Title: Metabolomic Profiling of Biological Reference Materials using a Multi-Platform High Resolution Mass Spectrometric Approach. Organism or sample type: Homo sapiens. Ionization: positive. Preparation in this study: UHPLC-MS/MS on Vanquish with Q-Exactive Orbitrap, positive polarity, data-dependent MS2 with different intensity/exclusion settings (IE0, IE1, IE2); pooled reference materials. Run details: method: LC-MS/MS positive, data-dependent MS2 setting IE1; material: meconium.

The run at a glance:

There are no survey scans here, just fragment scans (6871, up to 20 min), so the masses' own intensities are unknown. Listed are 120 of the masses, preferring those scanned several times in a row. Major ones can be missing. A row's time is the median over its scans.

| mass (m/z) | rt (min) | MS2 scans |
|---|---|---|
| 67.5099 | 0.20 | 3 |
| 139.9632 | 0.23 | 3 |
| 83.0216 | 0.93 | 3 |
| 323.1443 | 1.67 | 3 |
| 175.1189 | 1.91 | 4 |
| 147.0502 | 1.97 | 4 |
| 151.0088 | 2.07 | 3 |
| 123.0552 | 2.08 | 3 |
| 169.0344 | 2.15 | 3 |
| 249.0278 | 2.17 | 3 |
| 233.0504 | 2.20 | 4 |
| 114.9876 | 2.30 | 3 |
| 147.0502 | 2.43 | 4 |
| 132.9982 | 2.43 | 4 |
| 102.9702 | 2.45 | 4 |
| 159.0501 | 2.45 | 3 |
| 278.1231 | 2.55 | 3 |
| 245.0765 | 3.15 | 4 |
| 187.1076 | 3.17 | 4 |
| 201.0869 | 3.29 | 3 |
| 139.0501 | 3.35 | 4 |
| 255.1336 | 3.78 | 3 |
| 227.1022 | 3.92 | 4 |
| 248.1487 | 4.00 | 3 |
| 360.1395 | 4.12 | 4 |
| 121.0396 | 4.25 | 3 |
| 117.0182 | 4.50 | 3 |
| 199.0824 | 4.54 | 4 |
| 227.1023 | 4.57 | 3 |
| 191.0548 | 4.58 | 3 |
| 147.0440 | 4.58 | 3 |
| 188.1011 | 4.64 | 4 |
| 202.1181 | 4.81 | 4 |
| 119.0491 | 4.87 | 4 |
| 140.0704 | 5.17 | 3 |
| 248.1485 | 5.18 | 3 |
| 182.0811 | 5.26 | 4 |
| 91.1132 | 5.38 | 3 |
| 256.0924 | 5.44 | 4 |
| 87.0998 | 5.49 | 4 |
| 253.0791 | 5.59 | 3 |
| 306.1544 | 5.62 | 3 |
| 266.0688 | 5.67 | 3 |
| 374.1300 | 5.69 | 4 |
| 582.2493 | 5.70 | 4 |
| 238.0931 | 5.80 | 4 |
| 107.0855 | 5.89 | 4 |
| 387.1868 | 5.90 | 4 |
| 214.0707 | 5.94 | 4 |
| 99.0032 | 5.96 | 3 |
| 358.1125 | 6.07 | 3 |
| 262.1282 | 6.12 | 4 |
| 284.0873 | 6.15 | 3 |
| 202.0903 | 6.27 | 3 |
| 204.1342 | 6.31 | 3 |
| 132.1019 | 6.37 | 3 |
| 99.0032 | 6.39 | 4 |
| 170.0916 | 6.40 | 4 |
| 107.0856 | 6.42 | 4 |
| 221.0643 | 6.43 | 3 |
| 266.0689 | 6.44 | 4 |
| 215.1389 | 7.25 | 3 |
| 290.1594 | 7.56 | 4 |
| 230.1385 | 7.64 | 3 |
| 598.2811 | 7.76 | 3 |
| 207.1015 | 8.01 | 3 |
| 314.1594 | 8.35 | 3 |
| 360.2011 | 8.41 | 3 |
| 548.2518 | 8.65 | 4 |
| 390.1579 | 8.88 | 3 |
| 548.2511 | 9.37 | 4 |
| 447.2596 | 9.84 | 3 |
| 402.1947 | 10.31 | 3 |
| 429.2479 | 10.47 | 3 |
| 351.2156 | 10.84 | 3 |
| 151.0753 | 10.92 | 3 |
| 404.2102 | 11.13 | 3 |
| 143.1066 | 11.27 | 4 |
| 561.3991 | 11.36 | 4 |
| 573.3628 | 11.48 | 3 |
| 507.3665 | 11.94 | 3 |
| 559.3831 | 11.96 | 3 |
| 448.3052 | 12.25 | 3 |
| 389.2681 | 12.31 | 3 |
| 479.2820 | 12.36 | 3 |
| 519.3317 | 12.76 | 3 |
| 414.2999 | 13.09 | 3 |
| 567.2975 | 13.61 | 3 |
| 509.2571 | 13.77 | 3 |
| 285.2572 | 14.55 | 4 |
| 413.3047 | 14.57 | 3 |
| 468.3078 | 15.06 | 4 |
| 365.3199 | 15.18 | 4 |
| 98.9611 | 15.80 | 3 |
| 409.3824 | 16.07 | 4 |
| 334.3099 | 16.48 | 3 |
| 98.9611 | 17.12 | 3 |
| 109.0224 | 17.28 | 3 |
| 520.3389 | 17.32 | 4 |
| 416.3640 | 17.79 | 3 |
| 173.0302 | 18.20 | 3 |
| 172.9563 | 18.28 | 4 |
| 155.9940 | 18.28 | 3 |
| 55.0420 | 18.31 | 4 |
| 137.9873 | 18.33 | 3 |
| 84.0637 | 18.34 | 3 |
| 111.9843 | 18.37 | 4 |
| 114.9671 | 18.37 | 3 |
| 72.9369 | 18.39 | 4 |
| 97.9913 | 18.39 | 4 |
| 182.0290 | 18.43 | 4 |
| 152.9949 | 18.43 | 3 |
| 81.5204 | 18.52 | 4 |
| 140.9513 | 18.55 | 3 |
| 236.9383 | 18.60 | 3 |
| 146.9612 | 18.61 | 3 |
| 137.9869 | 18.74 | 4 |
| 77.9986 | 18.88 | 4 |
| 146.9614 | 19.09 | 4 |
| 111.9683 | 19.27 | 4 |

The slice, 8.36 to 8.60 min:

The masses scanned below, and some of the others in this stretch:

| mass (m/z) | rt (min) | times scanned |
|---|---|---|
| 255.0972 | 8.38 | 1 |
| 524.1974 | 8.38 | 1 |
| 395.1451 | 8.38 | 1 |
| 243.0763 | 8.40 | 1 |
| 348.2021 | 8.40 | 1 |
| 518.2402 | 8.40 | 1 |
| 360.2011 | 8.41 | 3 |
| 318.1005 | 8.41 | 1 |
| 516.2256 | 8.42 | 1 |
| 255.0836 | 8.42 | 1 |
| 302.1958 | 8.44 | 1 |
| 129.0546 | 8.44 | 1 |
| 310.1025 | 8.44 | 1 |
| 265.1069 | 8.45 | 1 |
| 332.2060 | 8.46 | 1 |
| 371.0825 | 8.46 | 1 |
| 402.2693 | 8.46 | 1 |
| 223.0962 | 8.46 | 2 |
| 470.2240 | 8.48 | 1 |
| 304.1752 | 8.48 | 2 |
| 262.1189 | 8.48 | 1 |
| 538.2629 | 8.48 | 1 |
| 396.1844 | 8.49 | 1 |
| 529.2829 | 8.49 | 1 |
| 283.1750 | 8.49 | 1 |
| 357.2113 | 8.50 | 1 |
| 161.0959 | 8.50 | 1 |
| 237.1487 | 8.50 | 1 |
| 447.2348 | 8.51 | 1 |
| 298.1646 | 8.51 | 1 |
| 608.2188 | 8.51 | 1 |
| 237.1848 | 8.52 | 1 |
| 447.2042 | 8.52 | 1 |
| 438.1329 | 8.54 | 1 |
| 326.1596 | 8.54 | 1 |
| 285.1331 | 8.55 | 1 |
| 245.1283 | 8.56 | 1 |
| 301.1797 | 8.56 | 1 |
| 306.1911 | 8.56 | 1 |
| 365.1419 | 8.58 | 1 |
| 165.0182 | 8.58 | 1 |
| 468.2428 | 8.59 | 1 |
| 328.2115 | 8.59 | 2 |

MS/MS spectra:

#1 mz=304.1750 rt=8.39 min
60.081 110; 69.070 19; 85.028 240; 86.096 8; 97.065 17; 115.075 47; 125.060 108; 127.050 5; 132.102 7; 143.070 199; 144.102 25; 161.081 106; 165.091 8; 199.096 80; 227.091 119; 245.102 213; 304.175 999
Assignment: Fragments are those of a acylcarnitine. Mass fits CAR 7:1;O2, C14H25NO6, as [M+H]+.
Fragment ions: 60.081 C3H10N+; 69.070 C5H9+; 85.028 C4H5O2+; 97.065 C6H9O+; 115.075 C6H11O2+ (C8H15NO4 lost); 125.060 C7H9O2+ (C7H17NO4 lost); 143.070 C7H11O3+ (C7H15NO3 lost); 144.102 C7H14NO2+ (C7H12O4 lost); 161.081 C7H13O4+ (C7H13NO2 lost); 199.096 C10H15O4+ (C4H11NO2 lost); 227.091 C11H15O5+; 245.102 C11H17O6+ (C3H9N lost); 304.175 C14H26NO6+ precursor

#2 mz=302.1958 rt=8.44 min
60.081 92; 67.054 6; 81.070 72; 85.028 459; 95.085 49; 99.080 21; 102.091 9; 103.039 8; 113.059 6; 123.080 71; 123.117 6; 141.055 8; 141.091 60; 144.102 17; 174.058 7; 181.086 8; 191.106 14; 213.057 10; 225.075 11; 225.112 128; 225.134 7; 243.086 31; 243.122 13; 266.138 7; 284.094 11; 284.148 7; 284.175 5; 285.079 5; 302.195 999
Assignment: [M+H]+ of CAR 8:1;O, C15H27NO5 (rule-based lipid annotation).
Fragment ions: 60.081 C3H10N+; 81.070 C6H9+; 85.028 C4H5O2+; 95.085 C7H11+; 99.080 C6H11O+; 123.080 C8H11O+ (C7H17NO4 lost); 141.091 C8H13O2+ (C7H15NO3 lost); 225.112 C12H17O4+; 302.195 C15H28NO5+ precursor

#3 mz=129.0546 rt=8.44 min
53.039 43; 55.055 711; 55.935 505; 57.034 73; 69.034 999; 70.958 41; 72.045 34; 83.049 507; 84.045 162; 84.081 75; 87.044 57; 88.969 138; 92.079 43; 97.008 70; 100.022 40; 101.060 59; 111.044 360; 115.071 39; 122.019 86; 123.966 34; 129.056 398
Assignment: Composition C6H9O3+; not identified further. Possibly formed in the source. Confidence 1.00.
Fragment ions: 53.039 C4H5+ (C2H4O3 lost); 55.055 C4H7+ (C2H2O3 lost); 57.034 C3H5O+ (C3H4O2 lost); 69.034 C4H5O+ (C2H4O2 lost); 83.049 C5H7O+ (CH2O2 lost); 87.044 C4H7O2+ (C2H2O lost); 101.060 C5H9O2+ (CO lost); 111.044 C6H7O2+ (H2O lost)

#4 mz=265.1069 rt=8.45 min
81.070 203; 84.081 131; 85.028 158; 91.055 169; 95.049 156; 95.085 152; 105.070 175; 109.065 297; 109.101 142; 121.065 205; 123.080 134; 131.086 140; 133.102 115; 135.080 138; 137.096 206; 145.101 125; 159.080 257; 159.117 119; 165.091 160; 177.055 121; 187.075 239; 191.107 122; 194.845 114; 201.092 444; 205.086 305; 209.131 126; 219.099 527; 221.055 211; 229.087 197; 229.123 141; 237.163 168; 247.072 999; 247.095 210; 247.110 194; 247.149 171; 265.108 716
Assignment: Neutral losses: 2 H2O to 229.087, C2H4O2 to 205.086, CH2O2 + H2O to 201.092, C2H2O3 to 191.107. By mass alone: 165.091 C10H13O2+, 159.117 C12H15+, 145.101 C11H13+, 137.096 C9H13O+, 131.086 C10H11+, 123.080 C8H11O+, 121.065 C8H9O+, 109.101 C8H13+, 109.065 C7H9O+, 105.070 C8H9+, 95.085 C7H11+, 95.049 C6H7O+, 91.055 C7H7+, 85.028 C4H5O2+, 84.081 C5H10N+, 81.070 C6H9+.

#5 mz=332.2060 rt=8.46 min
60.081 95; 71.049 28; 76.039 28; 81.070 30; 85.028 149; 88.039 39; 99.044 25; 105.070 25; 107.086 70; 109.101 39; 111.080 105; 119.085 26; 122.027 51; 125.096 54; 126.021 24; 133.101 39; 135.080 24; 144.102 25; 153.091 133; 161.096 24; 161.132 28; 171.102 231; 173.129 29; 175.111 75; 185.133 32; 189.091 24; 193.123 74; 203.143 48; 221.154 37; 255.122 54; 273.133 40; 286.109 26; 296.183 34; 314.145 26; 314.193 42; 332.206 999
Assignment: acylcarnitine; CAR 9:1;O2; C16H29NO6; [M+H]+.
Fragment ions: 60.081 C3H10N+; 71.049 C4H7O+; 76.039 C2H6NO2+; 81.070 C6H9+; 85.028 C4H5O2+; 88.039 C3H6NO2+; 99.044 C5H7O2+; 105.070 C8H9+; 107.086 C8H11+; 109.101 C8H13+; 111.080 C7H11O+; 119.085 C9H11+; 125.096 C8H13O+; 133.101 C10H13+; 135.080 C9H11O+; 144.102 C7H14NO2+ (C9H16O4 lost); 153.091 C9H13O2+ (C7H17NO4 lost); 161.096 C11H13O+; 161.132 C12H17+; 171.102 C9H15O3+ (C7H15NO3 lost); 175.111 C12H15O+; 185.133 C14H17+; 203.143 C14H19O+; 221.154 C14H21O2+; 273.133 C13H21O6+ (C3H9N lost); 332.206 C16H30NO6+ precursor

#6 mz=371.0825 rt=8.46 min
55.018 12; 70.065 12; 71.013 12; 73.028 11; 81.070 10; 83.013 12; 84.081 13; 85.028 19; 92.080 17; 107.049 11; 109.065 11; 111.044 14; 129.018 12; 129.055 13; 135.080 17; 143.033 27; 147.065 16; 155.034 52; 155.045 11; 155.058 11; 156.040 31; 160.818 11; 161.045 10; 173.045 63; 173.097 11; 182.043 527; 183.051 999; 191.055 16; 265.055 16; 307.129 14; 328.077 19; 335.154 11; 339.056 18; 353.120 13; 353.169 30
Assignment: By mass alone: 173.045 C7H9O5+, 155.034 C7H7O4+. Tentative formulas, best first: C13H15N4O9+, score 0.13.

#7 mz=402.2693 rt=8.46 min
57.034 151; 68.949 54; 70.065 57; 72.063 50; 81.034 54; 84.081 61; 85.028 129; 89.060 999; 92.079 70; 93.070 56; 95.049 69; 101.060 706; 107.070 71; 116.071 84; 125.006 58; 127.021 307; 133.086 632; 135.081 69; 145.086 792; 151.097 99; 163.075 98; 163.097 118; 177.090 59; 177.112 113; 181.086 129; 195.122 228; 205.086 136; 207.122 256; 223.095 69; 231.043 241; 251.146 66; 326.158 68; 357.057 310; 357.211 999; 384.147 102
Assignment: Neutral losses: C2H7N to 357.211. By mass alone: 145.086 C7H13O3+, 135.081 C9H11O+, 133.086 C6H13O3+, 116.071 C5H10NO2+, 107.070 C4H11O3+, 101.060 C5H9O2+, 95.049 C6H7O+, 93.070 C7H9+, 89.060 C4H9O2+, 85.028 C4H5O2+, 84.081 C5H10N+, 81.034 C5H5O+, 70.065 C4H8N+, 57.034 C3H5O+.

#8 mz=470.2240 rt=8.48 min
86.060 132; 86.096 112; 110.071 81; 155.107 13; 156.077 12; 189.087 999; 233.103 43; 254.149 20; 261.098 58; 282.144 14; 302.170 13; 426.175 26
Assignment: By mass alone: 110.071 C5H8N3+, 86.096 C5H12N+, 86.060 C4H8NO+. Tentative formulas, best first: C20H32N5O8+, score 0.37.

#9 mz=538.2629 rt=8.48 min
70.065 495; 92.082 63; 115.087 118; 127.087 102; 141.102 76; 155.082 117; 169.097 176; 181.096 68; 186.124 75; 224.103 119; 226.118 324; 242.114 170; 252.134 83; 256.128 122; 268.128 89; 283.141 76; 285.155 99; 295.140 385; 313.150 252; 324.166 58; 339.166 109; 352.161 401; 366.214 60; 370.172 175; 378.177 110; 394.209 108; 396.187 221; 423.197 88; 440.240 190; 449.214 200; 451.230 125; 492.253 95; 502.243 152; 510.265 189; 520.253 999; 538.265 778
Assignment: Neutral losses: H2O to 520.253, 2 H2O to 502.243. By mass alone: 169.097 C8H13N2O2+, 155.082 C7H11N2O2+, 141.102 C7H13N2O+, 127.087 C6H11N2O+, 115.087 C5H11N2O+, 70.065 C4H8N+. Tentative formulas, best first: C26H37N5NaO6+, score 0.24.

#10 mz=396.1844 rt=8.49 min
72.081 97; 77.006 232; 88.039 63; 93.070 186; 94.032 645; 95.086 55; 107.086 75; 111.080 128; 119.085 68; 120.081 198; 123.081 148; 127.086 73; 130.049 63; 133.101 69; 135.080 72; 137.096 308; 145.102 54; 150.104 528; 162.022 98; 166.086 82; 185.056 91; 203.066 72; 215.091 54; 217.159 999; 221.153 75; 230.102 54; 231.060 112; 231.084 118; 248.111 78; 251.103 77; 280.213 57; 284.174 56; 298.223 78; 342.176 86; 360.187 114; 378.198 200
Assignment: By mass alone: 145.102 C11H13+, 137.096 C9H13O+, 135.080 C9H11O+, 133.101 C10H13+, 127.086 C6H11N2O+, 123.081 C8H11O+, 120.081 C8H10N+, 119.085 C9H11+, 111.080 C7H11O+, 107.086 C8H11+, 95.086 C7H11+, 93.070 C7H9+, 88.039 C3H6NO2+, 72.081 C4H10N+. Tentative formulas, best first: C20H30NO5S+, score 0.09.

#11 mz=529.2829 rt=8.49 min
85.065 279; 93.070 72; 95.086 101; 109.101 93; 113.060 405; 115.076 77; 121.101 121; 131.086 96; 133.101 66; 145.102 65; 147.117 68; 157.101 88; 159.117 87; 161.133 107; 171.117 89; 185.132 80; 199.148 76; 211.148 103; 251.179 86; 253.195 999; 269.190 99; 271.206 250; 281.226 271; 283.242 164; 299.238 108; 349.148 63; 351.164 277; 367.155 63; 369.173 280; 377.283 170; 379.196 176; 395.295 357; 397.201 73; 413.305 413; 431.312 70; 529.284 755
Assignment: Ion formula probably C27H45O8S+. Confidence 0.58. Likely class: Steroids and steroid derivatives.
Fragment ions: 85.065 C5H9O+; 93.070 C7H9+; 95.086 C7H11+; 109.101 C8H13+; 113.060 C6H9O2+; 115.076 C6H11O2+; 121.101 C9H13+; 131.086 C10H11+; 133.101 C10H13+; 145.102 C11H13+; 147.117 C11H15+; 157.101 C12H13+; 159.117 C12H15+; 161.133 C12H17+; 171.117 C13H15+; 185.132 C14H17+; 199.148 C15H19+; 211.148 C16H19+; 251.179 C19H23+; 253.195 C19H25+; 269.190 C19H25O+; 271.206 C19H27O+; 281.226 C21H29+; 283.242 C21H31+; 299.238 C21H31O+; 351.164 C19H27O4S+ (C8H18O4 lost); 369.173 C19H29O5S+ (C8H16O3 lost); 397.201 C24H29O5+; 529.284 C27H45O8S+ precursor

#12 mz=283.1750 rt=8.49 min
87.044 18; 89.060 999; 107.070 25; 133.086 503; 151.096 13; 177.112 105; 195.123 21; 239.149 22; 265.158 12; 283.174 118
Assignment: Putatively Hexaethylene glycol (C12H26O7, [M+H]+): OCCOCCOCCOCCOCCOCCO. Compound class: Organic oxygen compounds > Organooxygen compounds.
Fragment ions: 87.044 C4H7O2+; 89.060 C4H9O2+ (piece *CCOCCO); 133.086 C6H13O3+ (piece *CCOCCOCCO); 151.096 C6H15O4+ (piece *OCCOCCOCCO); 177.112 C8H17O4+ (piece *CCOCCOCCOCCO); 195.123 C8H19O5+ (piece *OCCOCCOCCOCCO); 239.149 C10H23O6+ (C2H4O lost); 283.174 C12H27O7+ precursor

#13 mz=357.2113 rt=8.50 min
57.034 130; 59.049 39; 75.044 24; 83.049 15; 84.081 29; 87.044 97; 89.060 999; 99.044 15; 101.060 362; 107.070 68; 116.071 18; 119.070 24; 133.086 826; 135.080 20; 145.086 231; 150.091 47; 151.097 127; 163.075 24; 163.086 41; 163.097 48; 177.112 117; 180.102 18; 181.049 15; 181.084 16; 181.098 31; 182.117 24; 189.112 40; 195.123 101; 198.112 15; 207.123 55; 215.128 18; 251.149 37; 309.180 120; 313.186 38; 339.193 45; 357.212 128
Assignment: Likely formula C15H32O9 ([M+H]+, ion C15H33O9+). Confidence 0.98. Likely class: Glycerolipids.
Fragment ions: 57.034 C3H5O+; 87.044 C4H7O2+; 89.060 C4H9O2+; 101.060 C5H9O2+; 107.070 C4H11O3+; 133.086 C6H13O3+; 145.086 C7H13O3+; 151.097 C6H15O4+; 163.097 C7H15O4+ (C8H18O5 lost); 177.112 C8H17O4+ (C7H16O5 lost); 195.123 C8H19O5+ (C7H14O4 lost); 207.123 C9H19O5+ (C6H14O4 lost); 357.212 C15H33O9+ precursor
Chance of each structure for C15H32O9 [M+H]+: 1,3-bis[2-[2-(2-hydroxyethoxy)ethoxy]ethoxy]propan-2-ol, OCCOCCOCCOCC(O)COCCOCCOCCO, p=10%; OCCOCCOCCOCCOCC(O)COCCOCCO (in silico), p=7%; other, p=83%

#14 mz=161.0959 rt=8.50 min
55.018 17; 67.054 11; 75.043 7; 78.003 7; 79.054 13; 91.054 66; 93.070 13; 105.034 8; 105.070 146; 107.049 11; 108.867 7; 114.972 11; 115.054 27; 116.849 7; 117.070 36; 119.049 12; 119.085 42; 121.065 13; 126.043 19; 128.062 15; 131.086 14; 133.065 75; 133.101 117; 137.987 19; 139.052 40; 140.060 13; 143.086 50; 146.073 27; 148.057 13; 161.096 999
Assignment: Composition C11H13O+; not identified further. Confidence 1.00.
Fragment ions: 55.018 C3H3O+ (C8H10 lost); 67.054 C5H7+ (C6H6O lost); 79.054 C6H7+ (C5H6O lost); 91.054 C7H7+ (C4H6O lost); 93.070 C7H9+ (C4H4O lost); 105.034 C7H5O+ (C4H8 lost); 105.070 C8H9+ (C3H4O lost); 107.049 C7H7O+ (C4H6 lost); 115.054 C9H7+ (C2H6O lost); 117.070 C9H9+ (C2H4O lost); 119.049 C8H7O+ (C3H6 lost); 119.085 C9H11+ (C2H2O lost); 121.065 C8H9O+ (C3H4 lost); 128.062 C10H8+•; 131.086 C10H11+ (CH2O lost); 133.065 C9H9O+ (C2H4 lost); 133.101 C10H13+ (CO lost); 143.086 C11H11+ (H2O lost); 146.073 C10H10O+•; 161.096 C11H13O+ precursor

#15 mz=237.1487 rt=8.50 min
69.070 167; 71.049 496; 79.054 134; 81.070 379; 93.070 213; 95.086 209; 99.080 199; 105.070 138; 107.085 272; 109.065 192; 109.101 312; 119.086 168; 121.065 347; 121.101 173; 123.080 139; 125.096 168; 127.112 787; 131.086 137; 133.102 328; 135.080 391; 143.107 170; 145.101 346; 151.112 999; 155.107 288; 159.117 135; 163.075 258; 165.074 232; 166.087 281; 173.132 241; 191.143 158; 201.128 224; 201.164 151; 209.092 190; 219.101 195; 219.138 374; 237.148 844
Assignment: Composition C14H21O3+; not identified further. Confidence 1.00.
Fragment ions: 69.070 C5H9+ (C9H12O3 lost); 71.049 C4H7O+ (C10H14O2 lost); 79.054 C6H7+ (C8H14O3 lost); 81.070 C6H9+ (C8H12O3 lost); 93.070 C7H9+ (C7H12O3 lost); 95.086 C7H11+ (C7H10O3 lost); 99.080 C6H11O+ (C8H10O2 lost); 105.070 C8H9+ (C6H12O3 lost); 107.085 C8H11+ (C6H10O3 lost); 109.065 C7H9O+ (C7H12O2 lost); 109.101 C8H13+ (C6H8O3 lost); 119.086 C9H11+ (C5H10O3 lost); 121.065 C8H9O+ (C6H12O2 lost); 121.101 C9H13+ (C5H8O3 lost); 123.080 C8H11O+ (C6H10O2 lost); 125.096 C8H13O+ (C6H8O2 lost); 127.112 C8H15O+ (C6H6O2 lost); 131.086 C10H11+ (C4H10O3 lost); 133.102 C10H13+ (C4H8O3 lost); 135.080 C9H11O+ (C5H10O2 lost); 143.107 C8H15O2+ (C6H6O lost); 145.101 C11H13+ (C3H8O3 lost); 151.112 C10H15O+ (C4H6O2 lost); 155.107 C9H15O2+ (C5H6O lost); 159.117 C12H15+ (C2H6O3 lost); 163.075 C10H11O2+ (C4H10O lost); 173.132 C13H17+ (CH2O2 + H2O lost); 191.143 C13H19O+ (CH2O2 lost); 201.128 C14H17O+ (2 H2O lost); 219.138 C14H19O2+ (H2O lost); 237.148 C14H21O3+ precursor

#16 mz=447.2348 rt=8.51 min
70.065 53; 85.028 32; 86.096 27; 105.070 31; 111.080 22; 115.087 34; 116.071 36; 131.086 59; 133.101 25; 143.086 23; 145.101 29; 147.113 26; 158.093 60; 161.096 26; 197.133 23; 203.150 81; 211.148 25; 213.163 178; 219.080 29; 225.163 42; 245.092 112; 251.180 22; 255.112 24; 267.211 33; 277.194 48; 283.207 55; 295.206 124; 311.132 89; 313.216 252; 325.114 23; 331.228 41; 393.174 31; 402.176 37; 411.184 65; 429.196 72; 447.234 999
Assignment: Neutral losses: C2H7N to 402.176. By mass alone: 147.113 C6H15N2O2+, 145.101 C11H13+, 143.086 C11H11+, 133.101 C10H13+, 131.086 C10H11+, 116.071 C5H10NO2+, 115.087 C5H11N2O+, 111.080 C7H11O+, 105.070 C8H9+, 86.096 C5H12N+, 85.028 C4H5O2+, 70.065 C4H8N+.

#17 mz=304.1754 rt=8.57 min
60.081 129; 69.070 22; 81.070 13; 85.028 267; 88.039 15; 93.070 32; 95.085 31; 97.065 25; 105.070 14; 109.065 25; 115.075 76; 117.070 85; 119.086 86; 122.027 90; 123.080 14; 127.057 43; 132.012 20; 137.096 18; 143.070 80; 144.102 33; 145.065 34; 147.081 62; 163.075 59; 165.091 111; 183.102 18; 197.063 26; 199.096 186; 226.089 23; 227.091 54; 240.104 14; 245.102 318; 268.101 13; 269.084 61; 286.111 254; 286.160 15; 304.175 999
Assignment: Lipid: CAR 7:1;O2 (C14H25NO6, [M+H]+).
Fragment ions: 60.081 C3H10N+; 69.070 C5H9+; 81.070 C6H9+; 85.028 C4H5O2+; 88.039 C3H6NO2+; 93.070 C7H9+; 95.085 C7H11+; 97.065 C6H9O+; 105.070 C8H9+; 109.065 C7H9O+ (C7H17NO5 lost); 115.075 C6H11O2+ (C8H15NO4 lost); 117.070 C9H9+; 119.086 C9H11+; 123.080 C8H11O+ (C6H15NO5 lost); 137.096 C9H13O+ (C5H13NO5 lost); 143.070 C7H11O3+ (C7H15NO3 lost); 144.102 C7H14NO2+ (C7H12O4 lost); 145.065 C10H9O+; 147.081 C10H11O+; 163.075 C10H11O2+; 165.091 C10H13O2+; 183.102 C10H15O3+ (C4H11NO3 lost); 199.096 C10H15O4+ (C4H11NO2 lost); 227.091 C11H15O5+; 245.102 C11H17O6+ (C3H9N lost); 304.175 C14H26NO6+ precursor

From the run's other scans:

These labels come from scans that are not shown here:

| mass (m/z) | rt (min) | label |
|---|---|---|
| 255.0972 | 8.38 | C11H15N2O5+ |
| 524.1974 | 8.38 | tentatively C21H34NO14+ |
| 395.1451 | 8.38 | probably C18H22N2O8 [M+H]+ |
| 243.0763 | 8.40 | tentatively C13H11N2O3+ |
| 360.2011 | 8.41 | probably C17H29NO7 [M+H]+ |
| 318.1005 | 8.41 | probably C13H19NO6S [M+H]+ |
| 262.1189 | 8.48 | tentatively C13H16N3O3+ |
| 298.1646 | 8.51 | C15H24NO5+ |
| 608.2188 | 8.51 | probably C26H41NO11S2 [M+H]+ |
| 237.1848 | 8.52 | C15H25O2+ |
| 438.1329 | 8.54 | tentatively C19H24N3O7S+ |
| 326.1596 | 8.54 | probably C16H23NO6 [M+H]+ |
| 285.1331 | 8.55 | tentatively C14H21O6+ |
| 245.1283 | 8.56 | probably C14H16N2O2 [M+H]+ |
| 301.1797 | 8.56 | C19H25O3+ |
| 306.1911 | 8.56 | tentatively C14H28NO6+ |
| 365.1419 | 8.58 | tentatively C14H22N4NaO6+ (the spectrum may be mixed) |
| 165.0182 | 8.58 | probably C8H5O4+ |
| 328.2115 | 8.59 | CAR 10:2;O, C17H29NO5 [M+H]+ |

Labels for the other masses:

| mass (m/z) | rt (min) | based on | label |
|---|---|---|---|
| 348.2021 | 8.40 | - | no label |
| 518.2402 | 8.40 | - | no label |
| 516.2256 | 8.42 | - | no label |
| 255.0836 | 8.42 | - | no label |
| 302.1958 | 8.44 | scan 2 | CAR 8:1;O, C15H27NO5 [M+H]+ |
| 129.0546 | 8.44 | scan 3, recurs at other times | C6H9O3+ (perhaps background, or a peak's tail) |
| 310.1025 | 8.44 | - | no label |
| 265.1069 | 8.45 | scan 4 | no label |
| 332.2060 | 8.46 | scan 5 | CAR 9:1;O2, C16H29NO6 [M+H]+ |
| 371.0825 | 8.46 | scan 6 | no label |
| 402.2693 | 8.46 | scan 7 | no label |
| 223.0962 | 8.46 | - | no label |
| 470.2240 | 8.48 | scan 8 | no label |
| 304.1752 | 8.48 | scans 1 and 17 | CAR 7:1;O2, C14H25NO6 [M+H]+ |
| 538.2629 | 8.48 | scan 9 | no label |
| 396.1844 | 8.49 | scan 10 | no label |
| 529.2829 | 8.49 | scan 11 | tentatively C27H45O8S+ |
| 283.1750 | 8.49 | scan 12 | putatively Hexaethylene glycol, C12H26O7 [M+H]+, usually a lab contaminant |
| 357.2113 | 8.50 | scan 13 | probably C15H32O9 [M+H]+ |
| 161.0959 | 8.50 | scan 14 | C11H13O+ |
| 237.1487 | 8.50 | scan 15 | C14H21O3+ |
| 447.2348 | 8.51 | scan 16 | no label |
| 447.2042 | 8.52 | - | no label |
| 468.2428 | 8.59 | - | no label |